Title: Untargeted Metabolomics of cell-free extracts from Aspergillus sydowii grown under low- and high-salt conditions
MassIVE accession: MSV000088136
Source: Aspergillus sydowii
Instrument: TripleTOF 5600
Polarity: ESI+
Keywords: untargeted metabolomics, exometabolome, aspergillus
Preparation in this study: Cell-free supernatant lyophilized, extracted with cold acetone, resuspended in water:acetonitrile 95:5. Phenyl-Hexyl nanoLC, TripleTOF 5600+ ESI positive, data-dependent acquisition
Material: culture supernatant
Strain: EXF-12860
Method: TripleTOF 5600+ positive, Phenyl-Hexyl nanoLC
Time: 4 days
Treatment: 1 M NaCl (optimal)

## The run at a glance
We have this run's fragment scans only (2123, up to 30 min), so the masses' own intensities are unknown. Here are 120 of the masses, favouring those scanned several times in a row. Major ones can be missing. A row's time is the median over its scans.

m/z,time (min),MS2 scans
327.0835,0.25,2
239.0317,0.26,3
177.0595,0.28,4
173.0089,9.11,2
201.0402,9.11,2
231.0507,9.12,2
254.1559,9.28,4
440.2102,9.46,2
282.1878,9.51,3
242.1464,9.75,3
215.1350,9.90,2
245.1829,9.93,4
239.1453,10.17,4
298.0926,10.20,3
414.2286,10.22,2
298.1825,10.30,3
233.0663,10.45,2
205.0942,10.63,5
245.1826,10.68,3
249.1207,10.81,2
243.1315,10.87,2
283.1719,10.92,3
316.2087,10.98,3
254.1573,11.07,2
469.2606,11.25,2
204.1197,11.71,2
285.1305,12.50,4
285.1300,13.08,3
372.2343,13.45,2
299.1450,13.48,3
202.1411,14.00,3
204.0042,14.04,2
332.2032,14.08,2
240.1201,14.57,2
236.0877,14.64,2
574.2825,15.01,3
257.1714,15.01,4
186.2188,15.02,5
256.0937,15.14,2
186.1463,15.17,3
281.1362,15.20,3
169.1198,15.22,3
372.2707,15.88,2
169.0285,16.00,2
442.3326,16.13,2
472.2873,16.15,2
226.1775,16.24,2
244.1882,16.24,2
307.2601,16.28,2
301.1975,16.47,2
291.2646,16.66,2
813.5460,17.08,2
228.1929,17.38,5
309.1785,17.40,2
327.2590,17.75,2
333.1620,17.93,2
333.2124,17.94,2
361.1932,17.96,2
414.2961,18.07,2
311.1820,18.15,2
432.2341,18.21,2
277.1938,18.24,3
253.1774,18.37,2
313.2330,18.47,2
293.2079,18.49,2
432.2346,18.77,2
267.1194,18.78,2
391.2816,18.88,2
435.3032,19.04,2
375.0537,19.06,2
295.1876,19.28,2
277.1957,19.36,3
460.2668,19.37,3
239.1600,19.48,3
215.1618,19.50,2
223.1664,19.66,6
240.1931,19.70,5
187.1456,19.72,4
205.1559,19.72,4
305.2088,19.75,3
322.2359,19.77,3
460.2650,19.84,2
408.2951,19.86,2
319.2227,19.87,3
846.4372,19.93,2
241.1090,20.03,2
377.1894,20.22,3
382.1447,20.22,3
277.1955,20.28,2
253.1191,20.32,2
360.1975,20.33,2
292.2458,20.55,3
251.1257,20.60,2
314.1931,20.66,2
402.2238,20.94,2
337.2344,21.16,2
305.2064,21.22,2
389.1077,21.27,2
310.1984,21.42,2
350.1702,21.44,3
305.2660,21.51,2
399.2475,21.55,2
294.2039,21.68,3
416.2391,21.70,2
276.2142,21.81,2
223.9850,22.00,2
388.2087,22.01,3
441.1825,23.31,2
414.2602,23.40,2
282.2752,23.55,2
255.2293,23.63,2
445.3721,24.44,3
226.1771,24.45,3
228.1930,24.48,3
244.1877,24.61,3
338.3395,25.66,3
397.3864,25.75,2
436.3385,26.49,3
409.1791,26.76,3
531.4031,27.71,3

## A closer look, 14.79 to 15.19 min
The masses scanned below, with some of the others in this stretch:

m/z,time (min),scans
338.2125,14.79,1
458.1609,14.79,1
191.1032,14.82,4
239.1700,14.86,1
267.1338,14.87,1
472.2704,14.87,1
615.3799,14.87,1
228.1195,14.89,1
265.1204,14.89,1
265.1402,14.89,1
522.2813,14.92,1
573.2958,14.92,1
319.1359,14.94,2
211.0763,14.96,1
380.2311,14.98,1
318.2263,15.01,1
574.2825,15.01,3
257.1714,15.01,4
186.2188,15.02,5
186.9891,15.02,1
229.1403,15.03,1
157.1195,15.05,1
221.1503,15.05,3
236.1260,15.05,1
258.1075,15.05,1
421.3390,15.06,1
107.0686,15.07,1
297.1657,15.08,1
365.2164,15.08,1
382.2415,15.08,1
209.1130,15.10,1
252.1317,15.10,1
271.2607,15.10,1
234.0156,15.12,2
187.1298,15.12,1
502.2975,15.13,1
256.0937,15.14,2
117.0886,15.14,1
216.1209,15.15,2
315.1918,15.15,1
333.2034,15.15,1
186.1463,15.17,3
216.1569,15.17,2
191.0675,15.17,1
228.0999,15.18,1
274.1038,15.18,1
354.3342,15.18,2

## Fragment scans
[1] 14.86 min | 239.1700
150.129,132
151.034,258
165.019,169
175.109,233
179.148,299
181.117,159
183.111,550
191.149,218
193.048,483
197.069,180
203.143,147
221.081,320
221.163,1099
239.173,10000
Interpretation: Mass differences fit C2H4O2 to 179.148.

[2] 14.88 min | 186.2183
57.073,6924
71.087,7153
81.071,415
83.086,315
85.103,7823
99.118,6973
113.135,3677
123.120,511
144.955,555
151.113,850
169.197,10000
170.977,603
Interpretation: Not annotated.

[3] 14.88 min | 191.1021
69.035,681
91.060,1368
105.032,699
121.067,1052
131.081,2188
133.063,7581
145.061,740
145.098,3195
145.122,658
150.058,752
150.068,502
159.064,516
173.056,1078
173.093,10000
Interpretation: Mass differences fit H2O to 173.093, CH2O2 to 145.098, C2H4O2 to 131.081.

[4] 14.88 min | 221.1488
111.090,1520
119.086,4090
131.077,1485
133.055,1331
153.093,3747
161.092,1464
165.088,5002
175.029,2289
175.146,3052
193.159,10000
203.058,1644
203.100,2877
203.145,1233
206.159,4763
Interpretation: Tentative composition C12H22NaO2+. This ion alone may not settle the call. Estimated probability 0.81.
Assigned peaks: 119.086 C9H11+ | 161.092 C9H14NaO+ loss of C3H8O | 165.088 C8H14NaO2+ loss of C4H8 | 193.159 C11H22NaO+ loss of CO

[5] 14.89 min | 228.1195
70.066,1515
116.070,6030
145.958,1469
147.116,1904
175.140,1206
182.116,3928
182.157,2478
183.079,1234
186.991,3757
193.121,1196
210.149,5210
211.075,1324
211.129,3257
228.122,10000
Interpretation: Mass differences fit CH2O2 to 182.116. Low-mass fragments fit 116.070 C5H10NO2+, 70.066 C4H8N+. Often a marker: 70.066 (proline immonium); isomers are possible.

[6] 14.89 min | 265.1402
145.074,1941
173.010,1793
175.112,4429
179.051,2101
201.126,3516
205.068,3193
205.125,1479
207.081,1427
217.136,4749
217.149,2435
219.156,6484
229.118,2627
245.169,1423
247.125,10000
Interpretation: Mass differences fit 2 H2O to 229.118, CH4S to 217.136, CH2O2 + H2O to 201.126.

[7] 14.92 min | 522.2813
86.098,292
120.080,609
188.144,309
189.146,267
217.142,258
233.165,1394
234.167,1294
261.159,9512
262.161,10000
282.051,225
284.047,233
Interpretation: Tentative composition C22H45NNaO11+. This ion alone may not settle the call. Estimated probability 0.55.
Assigned peaks: 262.161 C19H20N+

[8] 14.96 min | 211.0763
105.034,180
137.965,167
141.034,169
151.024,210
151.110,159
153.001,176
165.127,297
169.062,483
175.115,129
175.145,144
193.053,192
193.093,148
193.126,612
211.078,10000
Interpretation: No annotation.

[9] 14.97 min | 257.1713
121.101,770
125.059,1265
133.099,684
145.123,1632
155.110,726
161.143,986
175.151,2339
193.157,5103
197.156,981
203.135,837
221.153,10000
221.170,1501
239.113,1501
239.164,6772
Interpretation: Likely formula C14H24O4 ([M+H]+, ion C14H25O4+). A better scan would help confirm this. Estimated probability 0.81.
Assigned peaks: 121.101 C9H13+ | 125.059 C7H9O2+ | 145.123 C8H17O2+ | 193.157 C13H21O+ loss of CH2O2 + H2O | 197.156 C12H21O2+ loss of C2H4O2 | 221.153 C14H21O2+ loss of 2 H2O | 239.164 C14H23O3+ loss of H2O

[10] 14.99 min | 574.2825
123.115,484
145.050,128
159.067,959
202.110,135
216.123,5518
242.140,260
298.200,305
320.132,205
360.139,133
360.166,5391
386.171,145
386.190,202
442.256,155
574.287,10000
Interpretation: Tentative composition C27H44NO12+. A better scan would help confirm this. Estimated probability 0.75.
Assigned peaks: 159.067 C7H11O4+ | 216.123 C10H18NO4+ | 242.140 C12H20NO4+ | 298.200 C16H28NO4+ | 360.166 C16H26NO8+ | 574.287 C27H44NO12+ precursor

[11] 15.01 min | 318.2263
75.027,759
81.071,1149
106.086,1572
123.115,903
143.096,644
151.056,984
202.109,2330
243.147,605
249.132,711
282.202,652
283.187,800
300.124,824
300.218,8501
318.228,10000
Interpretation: Mass differences fit H2O to 300.218. Formula candidates: C16H32NO5+, score 0.92. If right, neutral C16H31NO5, [M+H]+. Assuming C16H32NO5+: fragment formulas: 300.218 C16H30NO4+, 202.109 C9H16NO4+, 123.115 C9H15+, 106.086 C4H12NO2+, 81.071 C6H9+.

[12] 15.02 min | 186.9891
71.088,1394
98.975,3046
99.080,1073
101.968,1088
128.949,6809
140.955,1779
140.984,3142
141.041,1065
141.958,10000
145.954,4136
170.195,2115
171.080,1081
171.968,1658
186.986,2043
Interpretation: Likely inorganic or metal-containing ion. Estimated probability 0.80.

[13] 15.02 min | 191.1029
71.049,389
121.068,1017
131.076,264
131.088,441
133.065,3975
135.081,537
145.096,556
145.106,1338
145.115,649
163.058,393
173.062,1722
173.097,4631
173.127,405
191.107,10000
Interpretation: Ion formula C10H16NaO2+; adduct and structure open. This ion alone may not settle the call.

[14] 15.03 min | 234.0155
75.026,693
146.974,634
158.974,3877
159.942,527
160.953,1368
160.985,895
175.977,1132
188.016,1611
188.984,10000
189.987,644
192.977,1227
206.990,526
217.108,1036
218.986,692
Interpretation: Likely inorganic or metal-containing ion. Estimated probability 0.80.

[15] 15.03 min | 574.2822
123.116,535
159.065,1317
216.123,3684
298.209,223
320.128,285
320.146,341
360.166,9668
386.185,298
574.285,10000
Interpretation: Tentative composition C27H44NO12+. A better scan would help confirm this. Estimated probability 0.74.
Assigned peaks: 123.116 C9H15+ | 159.065 C7H11O4+ | 216.123 C10H18NO4+ | 360.166 C16H26NO8+ | 574.285 C27H44NO12+ precursor

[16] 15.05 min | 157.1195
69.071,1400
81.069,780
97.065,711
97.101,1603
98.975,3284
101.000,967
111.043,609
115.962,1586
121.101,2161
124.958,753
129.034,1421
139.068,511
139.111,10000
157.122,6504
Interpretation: No annotation.

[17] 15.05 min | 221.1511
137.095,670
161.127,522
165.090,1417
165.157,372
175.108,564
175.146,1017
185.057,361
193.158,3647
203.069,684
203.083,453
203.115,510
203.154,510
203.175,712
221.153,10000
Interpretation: Likely formula C14H20O2 ([M+H]+, ion C14H21O2+). A better scan would help confirm this. Estimated probability 0.89.
Ranked candidates for C14H20O2 [M+H]+: 2,6-Di-tert-butyl-1,4-benzoquinone, CC(C)(C)C1=CC(=O)C=C(C(C)(C)C)C1=O: 0.27 | 3,5-Di-tert-butyl-o-benzoquinone, CC(C)(C)C1=CC(=O)C(=O)C(C(C)(C)C)=C1: 0.10 | CC(C)(C)C1=CC(=O)C(C(C)(C)C)=CC1=O: 0.04 | not listed: 0.59
Assigned peaks: 137.095 C9H13O+ loss of C5H8O | 165.090 C10H13O2+ loss of C4H8 | 175.146 C13H19+ loss of CH2O2 | 193.158 C13H21O+ loss of CO | 221.153 C14H21O2+ precursor

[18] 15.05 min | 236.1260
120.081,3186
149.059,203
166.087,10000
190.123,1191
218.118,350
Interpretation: Putatively Phe-C4:0 (C13H17NO3, [M+H]+): OC(=O)C(Cc1ccccc1)NC(=O)CCC.
Assigned peaks: 120.081 C8H10N+ phenylalanine immonium | 149.059 C9H9O2+ (*C(Cc1ccccc1)C(=O)O) | 166.087 C9H12NO2+ (*NC(Cc1ccccc1)C(=O)O) | 190.123 C12H16NO+ loss of CH2O2

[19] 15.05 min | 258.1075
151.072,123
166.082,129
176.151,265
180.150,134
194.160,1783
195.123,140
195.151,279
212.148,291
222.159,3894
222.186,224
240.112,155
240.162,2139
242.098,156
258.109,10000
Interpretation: Appears at about the same time as scan 18, and the two masses fit one molecule, C13H17NO3, as [M+H]+ there and [M+Na]+ here. That would make the ion C13H17NNaO3+.

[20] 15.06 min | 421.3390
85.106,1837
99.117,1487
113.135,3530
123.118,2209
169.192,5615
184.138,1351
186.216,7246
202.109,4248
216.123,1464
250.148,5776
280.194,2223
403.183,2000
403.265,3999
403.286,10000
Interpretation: Low-mass fragments fit 123.118 C9H15+, 99.117 C7H15+.

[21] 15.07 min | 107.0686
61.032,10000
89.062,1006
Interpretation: Likely formula C4H10O3 ([M+H]+, ion C4H11O3+). Some main peaks are unassigned, so the spectrum may be mixed.

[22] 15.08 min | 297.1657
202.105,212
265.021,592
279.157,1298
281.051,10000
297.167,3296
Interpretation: Likely siloxane background ion. Estimated probability 0.95.

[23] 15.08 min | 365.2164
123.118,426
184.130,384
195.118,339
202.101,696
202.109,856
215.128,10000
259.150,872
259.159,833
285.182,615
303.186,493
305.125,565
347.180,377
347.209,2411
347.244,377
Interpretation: Likely formula C17H32O8 ([M+H]+, ion C17H33O8+). A better scan would help confirm this. Estimated probability 0.92.
Ranked candidates for C17H32O8 [M+H]+: O=C(O)CCCCCCCC(=O)OCCOCCOCCOCCO (in silico): 0.18 | bis[2-(2-hydroxyethoxy)ethyl] nonanedioate, O=C(CCCCCCCC(=O)OCCOCCO)OCCOCCO: 0.03 | not listed: 0.79
Assigned peaks: 123.118 C9H15+ | 215.128 C11H19O4+ | 347.209 C17H31O7+ loss of H2O

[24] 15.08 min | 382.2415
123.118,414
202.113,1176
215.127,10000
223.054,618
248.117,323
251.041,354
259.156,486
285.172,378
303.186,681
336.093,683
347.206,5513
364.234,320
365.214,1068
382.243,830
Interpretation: Appears at about the same time as scan 23, and the two masses fit one molecule, C17H32O8, as [M+H]+ there and [M+NH4]+ here. That would make the ion C17H36NO8+.

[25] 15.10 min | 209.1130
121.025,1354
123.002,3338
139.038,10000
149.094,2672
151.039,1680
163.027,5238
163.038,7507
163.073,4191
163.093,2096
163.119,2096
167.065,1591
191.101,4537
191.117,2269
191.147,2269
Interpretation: Mass differences fit C3H6 to 167.065, C2H6O to 163.073.

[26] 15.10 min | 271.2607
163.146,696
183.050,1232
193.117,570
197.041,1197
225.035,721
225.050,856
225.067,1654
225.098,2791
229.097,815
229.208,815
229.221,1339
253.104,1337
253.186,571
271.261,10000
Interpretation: Tentative composition C17H35O2+. A better scan would help confirm this.

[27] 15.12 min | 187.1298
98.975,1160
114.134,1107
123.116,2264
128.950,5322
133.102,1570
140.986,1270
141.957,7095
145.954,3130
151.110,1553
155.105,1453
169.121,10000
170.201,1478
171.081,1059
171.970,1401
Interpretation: Likely formula C10H18O3 ([M+H]+, ion C10H19O3+).

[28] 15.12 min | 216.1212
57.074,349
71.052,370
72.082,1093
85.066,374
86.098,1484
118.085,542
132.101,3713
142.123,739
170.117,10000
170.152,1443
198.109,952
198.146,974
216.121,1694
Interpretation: Likely formula C10H17NO4 ([M+H]+, ion C10H18NO4+). Estimated probability 0.99. Class: Carboxylic acids and derivatives.
Assigned peaks: 72.082 C4H10N+ | 86.098 C5H12N+ | 118.085 C5H12NO2+ loss of C5H6O2 | 132.101 C6H14NO2+ loss of C4H4O2 | 142.123 C8H16NO+ loss of C2H2O3 | 170.117 C9H16NO2+ loss of CH2O2

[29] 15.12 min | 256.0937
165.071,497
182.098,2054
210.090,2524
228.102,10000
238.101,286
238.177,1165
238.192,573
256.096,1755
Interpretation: Likely formula C15H13NO3 ([M+H]+, ion C15H14NO3+). Estimated probability 0.82.
Assigned peaks: 165.071 C13H9+ loss of C2H5NO3 | 182.098 C13H12N+ loss of C2H2O3 | 210.090 C14H12NO+ loss of CH2O2 | 228.102 C14H14NO2+ loss of CO | 256.096 C15H14NO3+ precursor

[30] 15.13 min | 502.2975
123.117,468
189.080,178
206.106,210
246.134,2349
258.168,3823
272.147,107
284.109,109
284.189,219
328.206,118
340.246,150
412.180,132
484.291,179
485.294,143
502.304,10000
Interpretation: Formula candidates: C29H44NO4S+, score 0.28.

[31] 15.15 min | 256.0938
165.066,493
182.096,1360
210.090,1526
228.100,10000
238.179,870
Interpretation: Likely formula C15H13NO3 ([M+H]+, ion C15H14NO3+). Estimated probability 0.78.
Ranked candidates for C15H13NO3 [M+H]+: O=Cc1ccc2n1C(Cc1ccccc1)C(=O)OC2: 0.31 | not listed: 0.69
Assigned peaks: 182.096 C13H12N+ loss of C2H2O3 | 210.090 C14H12NO+ loss of CH2O2 | 228.100 C14H14NO2+ loss of CO

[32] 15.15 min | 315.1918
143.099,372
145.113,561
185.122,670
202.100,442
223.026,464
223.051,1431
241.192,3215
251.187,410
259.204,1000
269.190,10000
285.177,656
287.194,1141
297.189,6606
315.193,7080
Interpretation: Tentative composition C20H27O3+. A better scan would help confirm this.

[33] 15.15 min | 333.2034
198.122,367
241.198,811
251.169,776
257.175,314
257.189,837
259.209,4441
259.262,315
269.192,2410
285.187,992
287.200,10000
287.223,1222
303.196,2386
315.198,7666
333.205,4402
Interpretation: Likely formula C20H28O4 ([M+H]+, ion C20H29O4+). Estimated probability 0.98.
Assigned peaks: 241.198 C18H25+ loss of C2H4O4 | 257.189 C18H25O+ loss of C2H4O3 | 259.209 C18H27O+ loss of C2H2O3 | 269.192 C19H25O+ loss of CH2O2 + H2O | 285.187 C19H25O2+ loss of CH4O2 | 287.200 C19H27O2+ loss of CH2O2 | 303.196 C19H27O3+ loss of CH2O | 315.198 C20H27O3+ loss of H2O | 333.205 C20H29O4+ precursor

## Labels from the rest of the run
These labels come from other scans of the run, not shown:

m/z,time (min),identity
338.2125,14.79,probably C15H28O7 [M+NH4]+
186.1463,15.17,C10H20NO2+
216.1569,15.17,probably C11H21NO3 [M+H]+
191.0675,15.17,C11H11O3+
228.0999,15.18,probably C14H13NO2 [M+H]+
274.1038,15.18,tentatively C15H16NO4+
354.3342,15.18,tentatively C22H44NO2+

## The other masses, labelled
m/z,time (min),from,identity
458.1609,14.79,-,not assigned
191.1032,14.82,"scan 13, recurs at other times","probably C10H16NaO2+ (perhaps background, or a peak's tail)"
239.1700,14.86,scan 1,not assigned
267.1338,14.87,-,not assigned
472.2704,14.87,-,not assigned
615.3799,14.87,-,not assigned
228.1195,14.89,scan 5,not assigned
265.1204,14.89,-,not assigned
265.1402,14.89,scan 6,not assigned
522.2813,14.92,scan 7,tentatively C22H45NNaO11+
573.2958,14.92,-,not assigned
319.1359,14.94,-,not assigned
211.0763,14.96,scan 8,not assigned
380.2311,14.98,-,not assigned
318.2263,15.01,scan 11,not assigned
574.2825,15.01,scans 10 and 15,tentatively C27H44NO12+
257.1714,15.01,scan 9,probably C14H24O4 [M+H]+
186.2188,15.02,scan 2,not assigned
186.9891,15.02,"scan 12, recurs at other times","probably an inorganic or metal-containing ion (perhaps background, or a peak's tail)"
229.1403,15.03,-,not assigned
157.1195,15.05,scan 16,not assigned
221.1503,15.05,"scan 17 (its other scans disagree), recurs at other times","probably C14H20O2 [M+H]+ (perhaps background, or a peak's tail)"
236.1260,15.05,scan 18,"putatively Phe-C4:0, C13H17NO3 [M+H]+"
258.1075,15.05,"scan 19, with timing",probably [M+Na]+ of the molecule that gives 236.1260 (putatively Phe-C4:0)
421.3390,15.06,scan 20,not assigned
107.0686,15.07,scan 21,probably C4H10O3 [M+H]+ (the spectrum may be mixed)
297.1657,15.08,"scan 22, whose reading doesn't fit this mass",not assigned
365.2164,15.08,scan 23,probably C17H32O8 [M+H]+
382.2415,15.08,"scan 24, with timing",probably [M+NH4]+ of the molecule that gives 365.2164 (C17H32O8)
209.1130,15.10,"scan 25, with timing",probably [M+Na]+ of the molecule that gives 187.1298 (C10H18O3)
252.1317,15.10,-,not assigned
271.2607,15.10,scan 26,tentatively C17H35O2+
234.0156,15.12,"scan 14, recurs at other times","probably an inorganic or metal-containing ion (perhaps background, or a peak's tail)"
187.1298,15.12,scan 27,probably C10H18O3 [M+H]+
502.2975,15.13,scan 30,not assigned
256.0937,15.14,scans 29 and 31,probably C15H13NO3 [M+H]+
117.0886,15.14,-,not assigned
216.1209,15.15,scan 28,probably C10H17NO4 [M+H]+
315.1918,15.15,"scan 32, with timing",probably [M+H-H2O]+ of the molecule that gives 333.2034 (C20H28O4)
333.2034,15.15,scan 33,probably C20H28O4 [M+H]+

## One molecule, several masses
- At 15.05 min, 2 masses probably come from one molecule, putatively Phe-C4:0 (C13H17NO3): 236.1260 [M+H]+ and 258.1075 [M+Na]+.
- At 15.08 min, 2 masses probably come from one molecule, C17H32O8: 365.2164 [M+H]+ and 382.2415 [M+NH4]+.
- At 15.12 min, 2 masses probably come from one molecule, C10H18O3: 187.1298 [M+H]+ and 209.1130 [M+Na]+.
- At 15.15 min, 2 masses probably come from one molecule, C20H28O4: 333.2034 [M+H]+ and 315.1918 [M+H-H2O]+.